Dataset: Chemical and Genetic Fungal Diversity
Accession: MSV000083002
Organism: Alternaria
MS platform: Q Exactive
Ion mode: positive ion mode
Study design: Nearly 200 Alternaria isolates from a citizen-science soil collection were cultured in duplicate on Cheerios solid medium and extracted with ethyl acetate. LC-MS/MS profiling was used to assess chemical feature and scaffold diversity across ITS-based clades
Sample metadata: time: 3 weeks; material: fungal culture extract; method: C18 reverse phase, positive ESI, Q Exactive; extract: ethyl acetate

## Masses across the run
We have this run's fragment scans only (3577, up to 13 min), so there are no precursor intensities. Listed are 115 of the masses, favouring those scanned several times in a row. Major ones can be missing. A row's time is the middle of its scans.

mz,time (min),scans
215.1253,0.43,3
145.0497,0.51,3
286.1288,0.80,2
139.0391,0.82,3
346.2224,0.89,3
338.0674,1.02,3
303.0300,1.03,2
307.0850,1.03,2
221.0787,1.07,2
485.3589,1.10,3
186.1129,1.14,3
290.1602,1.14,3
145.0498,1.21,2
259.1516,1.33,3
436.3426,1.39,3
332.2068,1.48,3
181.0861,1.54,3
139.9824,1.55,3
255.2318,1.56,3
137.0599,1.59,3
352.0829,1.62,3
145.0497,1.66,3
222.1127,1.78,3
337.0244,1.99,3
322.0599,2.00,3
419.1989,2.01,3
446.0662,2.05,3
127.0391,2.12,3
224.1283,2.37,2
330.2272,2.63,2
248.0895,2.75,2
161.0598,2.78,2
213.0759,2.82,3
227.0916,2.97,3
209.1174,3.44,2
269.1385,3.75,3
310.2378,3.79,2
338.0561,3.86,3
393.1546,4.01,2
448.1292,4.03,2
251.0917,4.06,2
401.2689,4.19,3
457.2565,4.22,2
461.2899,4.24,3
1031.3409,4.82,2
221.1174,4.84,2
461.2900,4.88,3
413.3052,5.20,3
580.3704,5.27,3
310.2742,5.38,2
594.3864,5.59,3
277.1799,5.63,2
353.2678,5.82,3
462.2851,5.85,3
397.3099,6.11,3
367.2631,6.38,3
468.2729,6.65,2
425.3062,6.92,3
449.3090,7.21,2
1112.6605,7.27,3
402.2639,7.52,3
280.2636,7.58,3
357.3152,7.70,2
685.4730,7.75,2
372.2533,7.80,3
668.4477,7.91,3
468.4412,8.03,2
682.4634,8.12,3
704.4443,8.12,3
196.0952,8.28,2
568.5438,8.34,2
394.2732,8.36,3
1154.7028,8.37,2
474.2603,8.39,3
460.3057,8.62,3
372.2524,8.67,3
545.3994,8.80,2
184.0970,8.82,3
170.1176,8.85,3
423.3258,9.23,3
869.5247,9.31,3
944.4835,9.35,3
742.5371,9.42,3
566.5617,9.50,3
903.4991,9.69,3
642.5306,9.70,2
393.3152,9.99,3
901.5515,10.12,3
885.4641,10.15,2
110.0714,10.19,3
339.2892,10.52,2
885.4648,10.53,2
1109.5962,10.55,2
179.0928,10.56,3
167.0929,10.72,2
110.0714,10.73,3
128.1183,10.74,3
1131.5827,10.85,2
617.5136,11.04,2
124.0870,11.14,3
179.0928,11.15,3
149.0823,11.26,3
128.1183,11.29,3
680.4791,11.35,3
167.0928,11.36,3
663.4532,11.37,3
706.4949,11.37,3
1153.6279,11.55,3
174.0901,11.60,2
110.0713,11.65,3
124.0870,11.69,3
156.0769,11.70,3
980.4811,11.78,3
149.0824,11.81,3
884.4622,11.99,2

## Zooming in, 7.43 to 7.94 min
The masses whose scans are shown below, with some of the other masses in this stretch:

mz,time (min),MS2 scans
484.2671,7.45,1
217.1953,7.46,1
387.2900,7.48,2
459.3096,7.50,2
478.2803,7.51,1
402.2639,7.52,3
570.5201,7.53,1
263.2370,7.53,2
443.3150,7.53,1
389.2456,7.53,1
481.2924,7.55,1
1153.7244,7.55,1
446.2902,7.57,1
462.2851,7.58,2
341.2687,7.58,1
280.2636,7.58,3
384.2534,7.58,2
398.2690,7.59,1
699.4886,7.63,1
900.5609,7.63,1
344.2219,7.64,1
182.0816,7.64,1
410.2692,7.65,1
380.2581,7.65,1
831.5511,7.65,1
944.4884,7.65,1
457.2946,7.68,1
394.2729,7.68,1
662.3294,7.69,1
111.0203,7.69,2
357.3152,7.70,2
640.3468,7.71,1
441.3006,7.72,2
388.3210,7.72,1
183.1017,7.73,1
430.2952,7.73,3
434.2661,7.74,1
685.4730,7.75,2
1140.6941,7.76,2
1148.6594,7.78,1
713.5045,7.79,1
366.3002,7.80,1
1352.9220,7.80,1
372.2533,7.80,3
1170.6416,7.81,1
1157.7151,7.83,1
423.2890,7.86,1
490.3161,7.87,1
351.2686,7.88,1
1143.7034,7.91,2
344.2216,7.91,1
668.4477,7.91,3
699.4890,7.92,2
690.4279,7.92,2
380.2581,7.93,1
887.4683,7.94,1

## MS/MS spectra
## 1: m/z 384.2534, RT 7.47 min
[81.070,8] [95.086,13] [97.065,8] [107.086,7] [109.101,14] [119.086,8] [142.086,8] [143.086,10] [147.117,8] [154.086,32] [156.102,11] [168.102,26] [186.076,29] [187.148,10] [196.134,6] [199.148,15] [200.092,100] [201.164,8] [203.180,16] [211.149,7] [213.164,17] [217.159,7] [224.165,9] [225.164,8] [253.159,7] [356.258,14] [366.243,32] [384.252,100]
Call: Mass differences fit H2O to 366.243, CO to 356.258. Small ions: 156.102 C8H14NO2+, 154.086 C8H12NO2+, 147.117 C11H15+, 143.086 C11H11+, 142.086 C7H12NO2+, 119.086 C9H11+, 109.101 C8H13+, 107.086 C8H11+, 97.065 C6H9O+, 95.086 C7H11+, 81.070 C6H9+.

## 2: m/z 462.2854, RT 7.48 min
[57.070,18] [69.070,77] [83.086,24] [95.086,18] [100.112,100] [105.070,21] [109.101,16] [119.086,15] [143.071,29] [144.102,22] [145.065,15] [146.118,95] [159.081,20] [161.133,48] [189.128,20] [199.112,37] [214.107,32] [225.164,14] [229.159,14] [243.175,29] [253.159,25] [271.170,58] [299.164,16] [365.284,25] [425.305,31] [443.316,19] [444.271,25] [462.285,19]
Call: Ion formula C26H40NO6+; adduct and structure open. Confidence 0.99.
Peaks:
  462.285 = precursor
  299.164 = C19H23O3+
  271.170 = C18H23O2+
  253.159 = C18H21O+
  243.175 = C17H23O+
  229.159 = C16H21O+
  225.164 = C17H21+
  214.107 = C10H16NO4+
  199.112 = C14H15O+
  189.128 = C13H17O+
  161.133 = C12H17+
  159.081 = C11H11O+
  146.118 = C7H16NO2+
  145.065 = C10H9O+
  144.102 = C7H14NO2+
  143.071 = C7H11O3+
  119.086 = C9H11+
  109.101 = C8H13+
  105.070 = C8H9+
  100.112 = C6H14N+
  95.086 = C7H11+
  83.086 = C6H11+
  69.070 = C5H9+
  57.070 = C4H9+

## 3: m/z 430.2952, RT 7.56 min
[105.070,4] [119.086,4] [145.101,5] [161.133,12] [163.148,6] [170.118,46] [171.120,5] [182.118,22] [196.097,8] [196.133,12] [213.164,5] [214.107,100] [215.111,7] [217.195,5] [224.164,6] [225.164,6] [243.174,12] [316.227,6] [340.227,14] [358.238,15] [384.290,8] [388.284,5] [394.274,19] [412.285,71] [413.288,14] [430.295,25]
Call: Level 2: C26H39NO4 | [M+H]+ | CCC(C)c1c(O)c(C(=O)C2C3C(C)CC(C)CC3C=CC2C2(C)OC2C)c(O)n1C.
Peaks:
  430.295 = precursor
  412.285 = C26H38NO3+
  394.274 = C26H36NO2+
  388.284 = C24H38NO3+
  384.290 = C25H38NO2+
  358.238 = C22H32NO3+ from *C1C=CC2CC(C)CC(C)C2C1C(=O)c1c(O)c(C(C)CC)n(C)c1O
  340.227 = C22H30NO2+
  316.227 = C20H30NO2+
  243.174 = C17H23O+
  225.164 = C17H21+
  224.164 = C13H22NO2+
  217.195 = C16H25+
  214.107 = C10H16NO4+
  213.164 = C16H21+
  196.133 = C11H18NO2+
  196.097 = C10H14NO3+ from *C(=O)c1c(O)c(C(C)CC)n(C)c1O
  182.118 = C10H16NO2+
  170.118 = C9H16NO2+ from *c1c(O)c(C(C)CC)n(C)c1O
  163.148 = C12H19+
  161.133 = C12H17+
  145.101 = C11H13+
  119.086 = C9H11+
  105.070 = C8H9+

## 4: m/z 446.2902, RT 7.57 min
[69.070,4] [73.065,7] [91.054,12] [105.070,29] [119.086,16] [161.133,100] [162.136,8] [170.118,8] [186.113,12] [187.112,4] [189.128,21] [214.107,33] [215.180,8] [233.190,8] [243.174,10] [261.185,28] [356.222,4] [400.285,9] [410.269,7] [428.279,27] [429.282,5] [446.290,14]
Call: Ion formula C26H40NO5+; adduct and structure open. Confidence 0.99.
Peaks:
  446.290 = precursor
  428.279 = C26H38NO4+
  410.269 = C26H36NO3+
  400.285 = C25H38NO3+
  356.222 = C22H30NO3+
  261.185 = C17H25O2+
  243.174 = C17H23O+
  233.190 = C16H25O+
  215.180 = C16H23+
  214.107 = C10H16NO4+
  189.128 = C13H17O+
  187.112 = C13H15O+
  186.113 = C9H16NO3+
  170.118 = C9H16NO2+
  161.133 = C12H17+
  119.086 = C9H11+
  105.070 = C8H9+
  91.054 = C7H7+
  73.065 = C4H9O+
  69.070 = C5H9+

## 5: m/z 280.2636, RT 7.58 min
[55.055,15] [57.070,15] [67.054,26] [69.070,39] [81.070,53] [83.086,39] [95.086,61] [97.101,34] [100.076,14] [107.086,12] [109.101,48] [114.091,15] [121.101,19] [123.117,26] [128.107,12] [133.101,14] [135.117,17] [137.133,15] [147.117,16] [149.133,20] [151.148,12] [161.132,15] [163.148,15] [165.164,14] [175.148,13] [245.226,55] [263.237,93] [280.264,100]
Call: Ion formula C18H34NO+; adduct and structure open. Confidence 1.00.
Peaks:
  280.264 = precursor
  263.237 = C18H31O+
  245.226 = C18H29+
  165.164 = C12H21+
  163.148 = C12H19+
  151.148 = C11H19+
  149.133 = C11H17+
  147.117 = C11H15+
  137.133 = C10H17+
  135.117 = C10H15+
  133.101 = C10H13+
  128.107 = C7H14NO+
  123.117 = C9H15+
  121.101 = C9H13+
  114.091 = C6H12NO+
  109.101 = C8H13+
  107.086 = C8H11+
  100.076 = C5H10NO+
  97.101 = C7H13+
  95.086 = C7H11+
  83.086 = C6H11+
  81.070 = C6H9+
  69.070 = C5H9+
  67.054 = C5H7+
  57.070 = C4H9+
  55.055 = C4H7+

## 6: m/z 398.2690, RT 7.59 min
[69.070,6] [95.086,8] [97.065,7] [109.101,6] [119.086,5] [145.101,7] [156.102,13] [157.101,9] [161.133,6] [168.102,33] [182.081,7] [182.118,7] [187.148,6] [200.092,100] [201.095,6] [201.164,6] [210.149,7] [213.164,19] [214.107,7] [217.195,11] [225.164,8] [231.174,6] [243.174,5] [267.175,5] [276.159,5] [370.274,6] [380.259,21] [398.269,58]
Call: Tentative composition C25H36NO3+.

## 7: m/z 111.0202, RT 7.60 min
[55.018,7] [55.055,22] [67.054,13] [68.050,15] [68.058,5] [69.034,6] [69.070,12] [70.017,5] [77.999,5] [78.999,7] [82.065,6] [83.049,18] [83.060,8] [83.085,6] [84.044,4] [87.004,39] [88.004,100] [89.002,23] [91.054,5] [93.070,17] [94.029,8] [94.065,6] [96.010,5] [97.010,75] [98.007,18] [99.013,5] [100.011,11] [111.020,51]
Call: Small ions: 55.018 C3H3O+.

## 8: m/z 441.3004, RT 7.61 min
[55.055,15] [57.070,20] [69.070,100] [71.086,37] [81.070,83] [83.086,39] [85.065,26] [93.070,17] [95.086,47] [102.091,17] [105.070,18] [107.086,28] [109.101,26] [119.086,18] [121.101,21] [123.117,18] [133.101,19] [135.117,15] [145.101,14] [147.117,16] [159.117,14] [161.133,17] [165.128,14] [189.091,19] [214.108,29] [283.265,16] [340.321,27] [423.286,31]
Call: Ion formula C28H41O4+; adduct and structure open. Confidence 0.99.
Peaks:
  189.091 = C12H13O2+
  165.128 = C11H17O+
  161.133 = C12H17+
  159.117 = C12H15+
  147.117 = C11H15+
  145.101 = C11H13+
  135.117 = C10H15+
  133.101 = C10H13+
  123.117 = C9H15+
  121.101 = C9H13+
  119.086 = C9H11+
  109.101 = C8H13+
  107.086 = C8H11+
  105.070 = C8H9+
  95.086 = C7H11+
  93.070 = C7H9+
  85.065 = C5H9O+
  83.086 = C6H11+
  81.070 = C6H9+
  71.086 = C5H11+
  69.070 = C5H9+
  57.070 = C4H9+
  55.055 = C4H7+

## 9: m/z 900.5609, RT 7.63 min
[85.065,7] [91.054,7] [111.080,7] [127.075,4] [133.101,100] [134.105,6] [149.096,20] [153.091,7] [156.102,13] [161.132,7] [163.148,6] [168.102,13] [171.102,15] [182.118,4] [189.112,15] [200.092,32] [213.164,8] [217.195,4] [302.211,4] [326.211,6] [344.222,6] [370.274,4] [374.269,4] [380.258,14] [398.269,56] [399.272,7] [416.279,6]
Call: Small ions: 171.102 C9H15O3+, 163.148 C12H19+, 161.132 C12H17+, 156.102 C8H14NO2+, 149.096 C10H13O+, 133.101 C10H13+, 111.080 C7H11O+, 91.054 C7H7+, 85.065 C5H9O+.

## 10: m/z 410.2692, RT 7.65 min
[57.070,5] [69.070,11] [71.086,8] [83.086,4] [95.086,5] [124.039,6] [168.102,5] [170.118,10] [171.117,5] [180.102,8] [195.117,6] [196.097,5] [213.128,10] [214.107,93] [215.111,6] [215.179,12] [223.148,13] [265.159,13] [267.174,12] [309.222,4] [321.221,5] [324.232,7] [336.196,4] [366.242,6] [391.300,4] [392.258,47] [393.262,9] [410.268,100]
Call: Mass differences fit H2O to 392.258. Small ions: 171.117 C13H15+, 170.118 C9H16NO2+, 124.039 C6H6NO2+, 95.086 C7H11+, 71.086 C5H11+, 69.070 C5H9+.

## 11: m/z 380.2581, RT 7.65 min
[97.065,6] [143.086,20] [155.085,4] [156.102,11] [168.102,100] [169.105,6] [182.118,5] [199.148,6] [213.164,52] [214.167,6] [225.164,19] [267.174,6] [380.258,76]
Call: Level 4: C25H34NO2+.
Peaks:
  380.258 = precursor
  267.174 = C19H23O+
  225.164 = C17H21+
  213.164 = C16H21+
  199.148 = C15H19+
  182.118 = C10H16NO2+
  168.102 = C9H14NO2+
  156.102 = C8H14NO2+
  155.085 = C12H11+
  143.086 = C11H11+
  97.065 = C6H9O+

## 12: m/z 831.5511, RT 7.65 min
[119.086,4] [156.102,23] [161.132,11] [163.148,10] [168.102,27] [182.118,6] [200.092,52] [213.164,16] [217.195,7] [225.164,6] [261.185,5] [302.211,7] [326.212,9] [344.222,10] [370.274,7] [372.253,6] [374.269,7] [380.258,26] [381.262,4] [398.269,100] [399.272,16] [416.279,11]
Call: Ion formula C50H75N2O8+; adduct and structure open. Another ion of the same compound would help confirm this. Confidence 0.93.
Peaks:
  416.279 = C25H38NO4+
  398.269 = C25H36NO3+
  380.258 = C25H34NO2+
  374.269 = C23H36NO3+
  372.253 = C23H34NO3+
  370.274 = C24H36NO2+
  344.222 = C21H30NO3+
  326.212 = C21H28NO2+
  302.211 = C19H28NO2+
  261.185 = C17H25O2+
  225.164 = C17H21+
  217.195 = C16H25+
  213.164 = C16H21+
  200.092 = C9H14NO4+
  182.118 = C10H16NO2+
  168.102 = C9H14NO2+
  163.148 = C12H19+
  161.132 = C12H17+
  156.102 = C8H14NO2+
  119.086 = C9H11+

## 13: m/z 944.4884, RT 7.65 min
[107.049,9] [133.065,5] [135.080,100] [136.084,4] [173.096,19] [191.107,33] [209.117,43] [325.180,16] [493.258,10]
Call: Small ions: 135.080 C9H11O+, 107.049 C7H7O+.

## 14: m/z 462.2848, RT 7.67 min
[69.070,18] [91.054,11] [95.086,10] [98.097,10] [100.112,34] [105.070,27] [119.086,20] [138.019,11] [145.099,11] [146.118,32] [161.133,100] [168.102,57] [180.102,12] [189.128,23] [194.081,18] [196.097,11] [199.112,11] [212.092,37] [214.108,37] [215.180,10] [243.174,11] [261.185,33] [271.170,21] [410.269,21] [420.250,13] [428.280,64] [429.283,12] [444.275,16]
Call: Likely formula C26H39NO6 ([M+H]+, ion C26H40NO6+). Confidence 0.93.
Peaks:
  444.275 = C26H38NO5+
  420.250 = C24H36O6+•
  271.170 = C18H23O2+
  261.185 = C17H25O2+
  243.174 = C17H23O+
  215.180 = C16H23+
  214.108 = C10H16NO4+
  212.092 = C10H14NO4+
  199.112 = C14H15O+
  196.097 = C10H14NO3+
  194.081 = C10H12NO3+
  189.128 = C13H17O+
  180.102 = C10H14NO2+
  168.102 = C9H14NO2+
  161.133 = C12H17+
  146.118 = C7H16NO2+
  138.019 = C6H4NO3+
  119.086 = C9H11+
  105.070 = C8H9+
  100.112 = C6H14N+
  98.097 = C6H12N+
  95.086 = C7H11+
  91.054 = C7H7+
  69.070 = C5H9+

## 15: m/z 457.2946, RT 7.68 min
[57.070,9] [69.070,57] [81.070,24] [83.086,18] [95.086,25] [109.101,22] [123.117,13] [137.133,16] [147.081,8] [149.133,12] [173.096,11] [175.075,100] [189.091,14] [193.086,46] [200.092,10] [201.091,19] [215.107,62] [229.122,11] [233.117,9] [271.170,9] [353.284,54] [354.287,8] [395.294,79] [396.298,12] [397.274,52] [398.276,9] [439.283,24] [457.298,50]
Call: Tentative composition C28H41O5+. Confidence 0.81.
Peaks:
  457.298 = precursor
  439.283 = C28H39O4+
  397.274 = C26H37O3+
  395.294 = C27H39O2+
  353.284 = C25H37O+
  271.170 = C18H23O2+
  233.117 = C14H17O3+
  229.122 = C15H17O2+
  215.107 = C14H15O2+
  201.091 = C13H13O2+
  193.086 = C11H13O3+
  189.091 = C12H13O2+
  175.075 = C11H11O2+
  173.096 = C12H13O+
  149.133 = C11H17+
  147.081 = C10H11O+
  137.133 = C10H17+
  123.117 = C9H15+
  109.101 = C8H13+
  95.086 = C7H11+
  83.086 = C6H11+
  81.070 = C6H9+
  69.070 = C5H9+
  57.070 = C4H9+

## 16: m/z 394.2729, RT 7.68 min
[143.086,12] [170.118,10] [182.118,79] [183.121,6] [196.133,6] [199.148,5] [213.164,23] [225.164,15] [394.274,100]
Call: Tentative composition C26H36NO2+. Confidence 0.64.
Peaks:
  394.274 = precursor
  225.164 = C17H21+
  213.164 = C16H21+
  199.148 = C15H19+
  196.133 = C11H18NO2+
  182.118 = C10H16NO2+
  170.118 = C9H16NO2+
  143.086 = C11H11+

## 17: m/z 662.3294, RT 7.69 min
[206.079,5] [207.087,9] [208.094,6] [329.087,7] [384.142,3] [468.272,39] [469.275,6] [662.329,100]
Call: Tentative composition C36H49NNaO9+. Another ion of the same compound would help confirm this. Confidence 0.79.
Peaks:
  662.329 = precursor
  468.272 = C26H39NNaO5+
  384.142 = C19H23NNaO6+
  329.087 = C14H17O9+
  208.094 = C9H15NNaO3+
  207.087 = C8H15O6+
  206.079 = C9H13NNaO3+

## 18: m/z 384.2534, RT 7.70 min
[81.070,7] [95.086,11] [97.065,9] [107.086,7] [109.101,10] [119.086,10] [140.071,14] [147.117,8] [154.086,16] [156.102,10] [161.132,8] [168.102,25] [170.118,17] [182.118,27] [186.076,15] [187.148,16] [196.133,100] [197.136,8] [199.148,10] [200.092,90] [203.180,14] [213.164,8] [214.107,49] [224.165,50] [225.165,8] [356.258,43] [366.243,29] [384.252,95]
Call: Ion formula C24H34NO3+; adduct and structure open. Another ion of the same compound would help confirm this. Confidence 0.96.
Peaks:
  384.252 = precursor
  366.243 = C24H32NO2+
  356.258 = C23H34NO2+
  224.165 = C13H22NO2+
  213.164 = C16H21+
  203.180 = C15H23+
  199.148 = C15H19+
  196.133 = C11H18NO2+
  187.148 = C14H19+
  182.118 = C10H16NO2+
  170.118 = C9H16NO2+
  168.102 = C9H14NO2+
  161.132 = C12H17+
  156.102 = C8H14NO2+
  154.086 = C8H12NO2+
  147.117 = C11H15+
  140.071 = C7H10NO2+
  119.086 = C9H11+
  109.101 = C8H13+
  107.086 = C8H11+
  97.065 = C6H9O+
  95.086 = C7H11+
  81.070 = C6H9+

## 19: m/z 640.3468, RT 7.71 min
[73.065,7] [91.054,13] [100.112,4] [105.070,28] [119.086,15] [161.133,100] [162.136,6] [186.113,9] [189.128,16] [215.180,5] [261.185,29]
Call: Tentative composition C36H50NO9+. This scan alone may not settle the call. Confidence 0.63.
Peaks:
  261.185 = C17H25O2+
  215.180 = C16H23+
  189.128 = C13H17O+
  186.113 = C9H16NO3+
  161.133 = C12H17+
  119.086 = C9H11+
  105.070 = C8H9+
  100.112 = C6H14N+
  91.054 = C7H7+
  73.065 = C4H9O+

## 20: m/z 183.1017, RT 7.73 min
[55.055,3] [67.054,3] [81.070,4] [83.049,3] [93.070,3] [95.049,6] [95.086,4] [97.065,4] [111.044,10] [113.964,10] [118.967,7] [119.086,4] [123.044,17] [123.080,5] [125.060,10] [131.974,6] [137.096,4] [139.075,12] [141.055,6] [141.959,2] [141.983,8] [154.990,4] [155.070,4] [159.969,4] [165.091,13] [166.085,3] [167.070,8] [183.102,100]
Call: Likely formula C10H14O3 ([M+H]+, ion C10H15O3+). Confidence 0.86.
Peaks:
  183.102 = precursor
  167.070 = C9H11O3+
  165.091 = C10H13O2+
  155.070 = C8H11O3+
  141.055 = C7H9O3+
  139.075 = C8H11O2+
  137.096 = C9H13O+
  125.060 = C7H9O2+
  123.080 = C8H11O+
  123.044 = C7H7O2+
  119.086 = C9H11+
  111.044 = C6H7O2+
  97.065 = C6H9O+
  95.086 = C7H11+
  95.049 = C6H7O+
  93.070 = C7H9+
  83.049 = C5H7O+
  81.070 = C6H9+
  67.054 = C5H7+
  55.055 = C4H7+

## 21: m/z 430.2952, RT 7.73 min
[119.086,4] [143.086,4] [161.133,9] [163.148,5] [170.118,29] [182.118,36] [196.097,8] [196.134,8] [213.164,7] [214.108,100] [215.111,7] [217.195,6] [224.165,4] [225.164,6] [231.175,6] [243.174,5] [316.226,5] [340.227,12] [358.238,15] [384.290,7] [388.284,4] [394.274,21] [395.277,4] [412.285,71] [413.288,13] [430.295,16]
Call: C26H39NO4, [M+H]+, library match (level 2). SMILES CCC(C)c1c(O)c(C(=O)C2C3C(C)CC(C)CC3C=CC2C2(C)OC2C)c(O)n1C Stereochemistry is not determined.
Peaks:
  430.295 = precursor
  412.285 = C26H38NO3+
  394.274 = C26H36NO2+
  388.284 = C24H38NO3+
  384.290 = C25H38NO2+
  358.238 = C22H32NO3+ from *C1C=CC2CC(C)CC(C)C2C1C(=O)c1c(O)c(C(C)CC)n(C)c1O
  340.227 = C22H30NO2+
  316.226 = C20H30NO2+
  243.174 = C17H23O+
  231.175 = C16H23O+
  225.164 = C17H21+
  224.165 = C13H22NO2+
  217.195 = C16H25+
  214.108 = C10H16NO4+
  213.164 = C16H21+
  196.134 = C11H18NO2+
  196.097 = C10H14NO3+ from *C(=O)c1c(O)c(C(C)CC)n(C)c1O
  182.118 = C10H16NO2+
  170.118 = C9H16NO2+ from *c1c(O)c(C(C)CC)n(C)c1O
  163.148 = C12H19+
  161.133 = C12H17+
  143.086 = C11H11+
  119.086 = C9H11+

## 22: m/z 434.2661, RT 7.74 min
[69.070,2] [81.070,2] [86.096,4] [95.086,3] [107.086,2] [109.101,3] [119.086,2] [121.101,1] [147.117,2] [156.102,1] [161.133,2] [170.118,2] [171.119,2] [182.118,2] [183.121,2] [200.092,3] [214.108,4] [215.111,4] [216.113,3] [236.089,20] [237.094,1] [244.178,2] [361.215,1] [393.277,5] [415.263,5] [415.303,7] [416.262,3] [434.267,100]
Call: Ion formula C26H37NNaO3+; adduct and structure open. Another ion of the same compound would help confirm this.

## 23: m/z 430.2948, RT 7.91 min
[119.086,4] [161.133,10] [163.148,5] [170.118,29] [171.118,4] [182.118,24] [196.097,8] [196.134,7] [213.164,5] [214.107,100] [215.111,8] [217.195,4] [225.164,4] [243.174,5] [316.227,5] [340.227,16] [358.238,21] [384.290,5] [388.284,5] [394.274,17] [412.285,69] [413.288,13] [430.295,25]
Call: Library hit: CCC(C)c1c(O)c(C(=O)C2C3C(C)CC(C)CC3C=CC2C2(C)OC2C)c(O)n1C; C26H39NO4; [M+H]+. Regioisomers cannot be ruled out by MS2.
Peaks:
  430.295 = precursor
  412.285 = C26H38NO3+
  394.274 = C26H36NO2+
  388.284 = C24H38NO3+
  384.290 = C25H38NO2+
  358.238 = C22H32NO3+ from *C1C=CC2CC(C)CC(C)C2C1C(=O)c1c(O)c(C(C)CC)n(C)c1O
  340.227 = C22H30NO2+
  316.227 = C20H30NO2+
  243.174 = C17H23O+
  225.164 = C17H21+
  217.195 = C16H25+
  214.107 = C10H16NO4+
  213.164 = C16H21+
  196.134 = C11H18NO2+
  196.097 = C10H14NO3+ from *C(=O)c1c(O)c(C(C)CC)n(C)c1O
  182.118 = C10H16NO2+
  170.118 = C9H16NO2+ from *c1c(O)c(C(C)CC)n(C)c1O
  163.148 = C12H19+
  161.133 = C12H17+
  119.086 = C9H11+

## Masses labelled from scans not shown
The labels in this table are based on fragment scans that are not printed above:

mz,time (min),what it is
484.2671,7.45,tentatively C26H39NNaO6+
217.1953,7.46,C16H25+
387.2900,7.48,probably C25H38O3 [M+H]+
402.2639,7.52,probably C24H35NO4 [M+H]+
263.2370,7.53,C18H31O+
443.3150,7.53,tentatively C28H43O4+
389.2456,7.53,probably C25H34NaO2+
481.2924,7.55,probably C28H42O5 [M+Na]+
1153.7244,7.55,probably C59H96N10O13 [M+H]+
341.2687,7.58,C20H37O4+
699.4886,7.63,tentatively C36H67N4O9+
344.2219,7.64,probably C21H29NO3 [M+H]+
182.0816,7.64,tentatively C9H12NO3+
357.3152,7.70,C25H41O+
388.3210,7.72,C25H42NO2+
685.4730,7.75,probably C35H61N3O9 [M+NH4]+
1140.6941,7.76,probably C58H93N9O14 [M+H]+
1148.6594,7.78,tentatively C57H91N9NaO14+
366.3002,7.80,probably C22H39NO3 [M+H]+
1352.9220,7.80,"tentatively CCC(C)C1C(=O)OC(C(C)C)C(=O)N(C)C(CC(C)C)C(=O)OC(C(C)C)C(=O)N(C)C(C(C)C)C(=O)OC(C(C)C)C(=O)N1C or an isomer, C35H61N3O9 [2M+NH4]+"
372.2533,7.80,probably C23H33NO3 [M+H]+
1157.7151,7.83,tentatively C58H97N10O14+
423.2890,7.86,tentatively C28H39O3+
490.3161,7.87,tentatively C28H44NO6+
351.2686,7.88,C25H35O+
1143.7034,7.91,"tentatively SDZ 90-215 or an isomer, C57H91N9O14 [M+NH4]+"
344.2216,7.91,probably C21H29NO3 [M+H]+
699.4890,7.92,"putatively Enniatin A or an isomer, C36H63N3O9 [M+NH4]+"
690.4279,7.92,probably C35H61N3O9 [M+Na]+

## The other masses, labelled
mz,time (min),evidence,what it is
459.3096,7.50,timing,probably [M+H]+ of the molecule that gives 481.2924 (C28H42O5)
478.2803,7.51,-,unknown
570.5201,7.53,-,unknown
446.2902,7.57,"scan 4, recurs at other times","C26H40NO5+ (perhaps background, or a peak's tail)"
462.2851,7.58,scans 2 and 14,probably C26H39NO6 [M+H]+
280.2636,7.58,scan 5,C18H34NO+
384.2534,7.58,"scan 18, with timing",probably [M+H-H2O]+ of the molecule that gives 402.2639 (C24H35NO4)
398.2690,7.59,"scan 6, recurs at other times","tentatively C25H36NO3+ (perhaps background, or a peak's tail)"
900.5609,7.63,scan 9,unknown
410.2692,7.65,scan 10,unknown
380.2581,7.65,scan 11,C25H34NO2+
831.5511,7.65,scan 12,probably C50H75N2O8+
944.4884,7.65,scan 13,unknown
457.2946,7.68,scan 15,tentatively C28H41O5+
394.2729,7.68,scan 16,tentatively C26H36NO2+
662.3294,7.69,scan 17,tentatively C36H49NNaO9+
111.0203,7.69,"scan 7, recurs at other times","unknown (perhaps background, or a peak's tail)"
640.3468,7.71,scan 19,tentatively C36H50NO9+
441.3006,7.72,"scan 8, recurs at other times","C28H41O4+ (perhaps background, or a peak's tail)"
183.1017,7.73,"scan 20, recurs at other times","probably C10H14O3 [M+H]+ (perhaps background, or a peak's tail)"
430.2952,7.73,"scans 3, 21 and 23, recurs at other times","putatively CCC(C)c1c(O)c(C(=O)C2C3C(C)CC(C)CC3C=CC2C2(C)OC2C)c(O)n1C, C26H39NO4 [M+H]+ (perhaps background, or a peak's tail)"
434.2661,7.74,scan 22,probably C26H37NNaO3+
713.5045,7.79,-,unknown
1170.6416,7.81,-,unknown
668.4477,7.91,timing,probably [M+H]+ of the molecule that gives 690.4279 (C35H61N3O9)
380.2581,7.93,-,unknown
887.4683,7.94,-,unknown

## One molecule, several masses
- At 7.52 min, 2 masses probably come from one molecule, C24H35NO4: 402.2639 [M+H]+ and 384.2534 [M+H-H2O]+.
- At 7.55 min, 2 masses probably come from one molecule, C28H42O5: 481.2924 [M+Na]+ and 459.3096 [M+H]+.
- At 7.92 min, 2 masses probably come from one molecule, C35H61N3O9: 690.4279 [M+Na]+ and 668.4477 [M+H]+.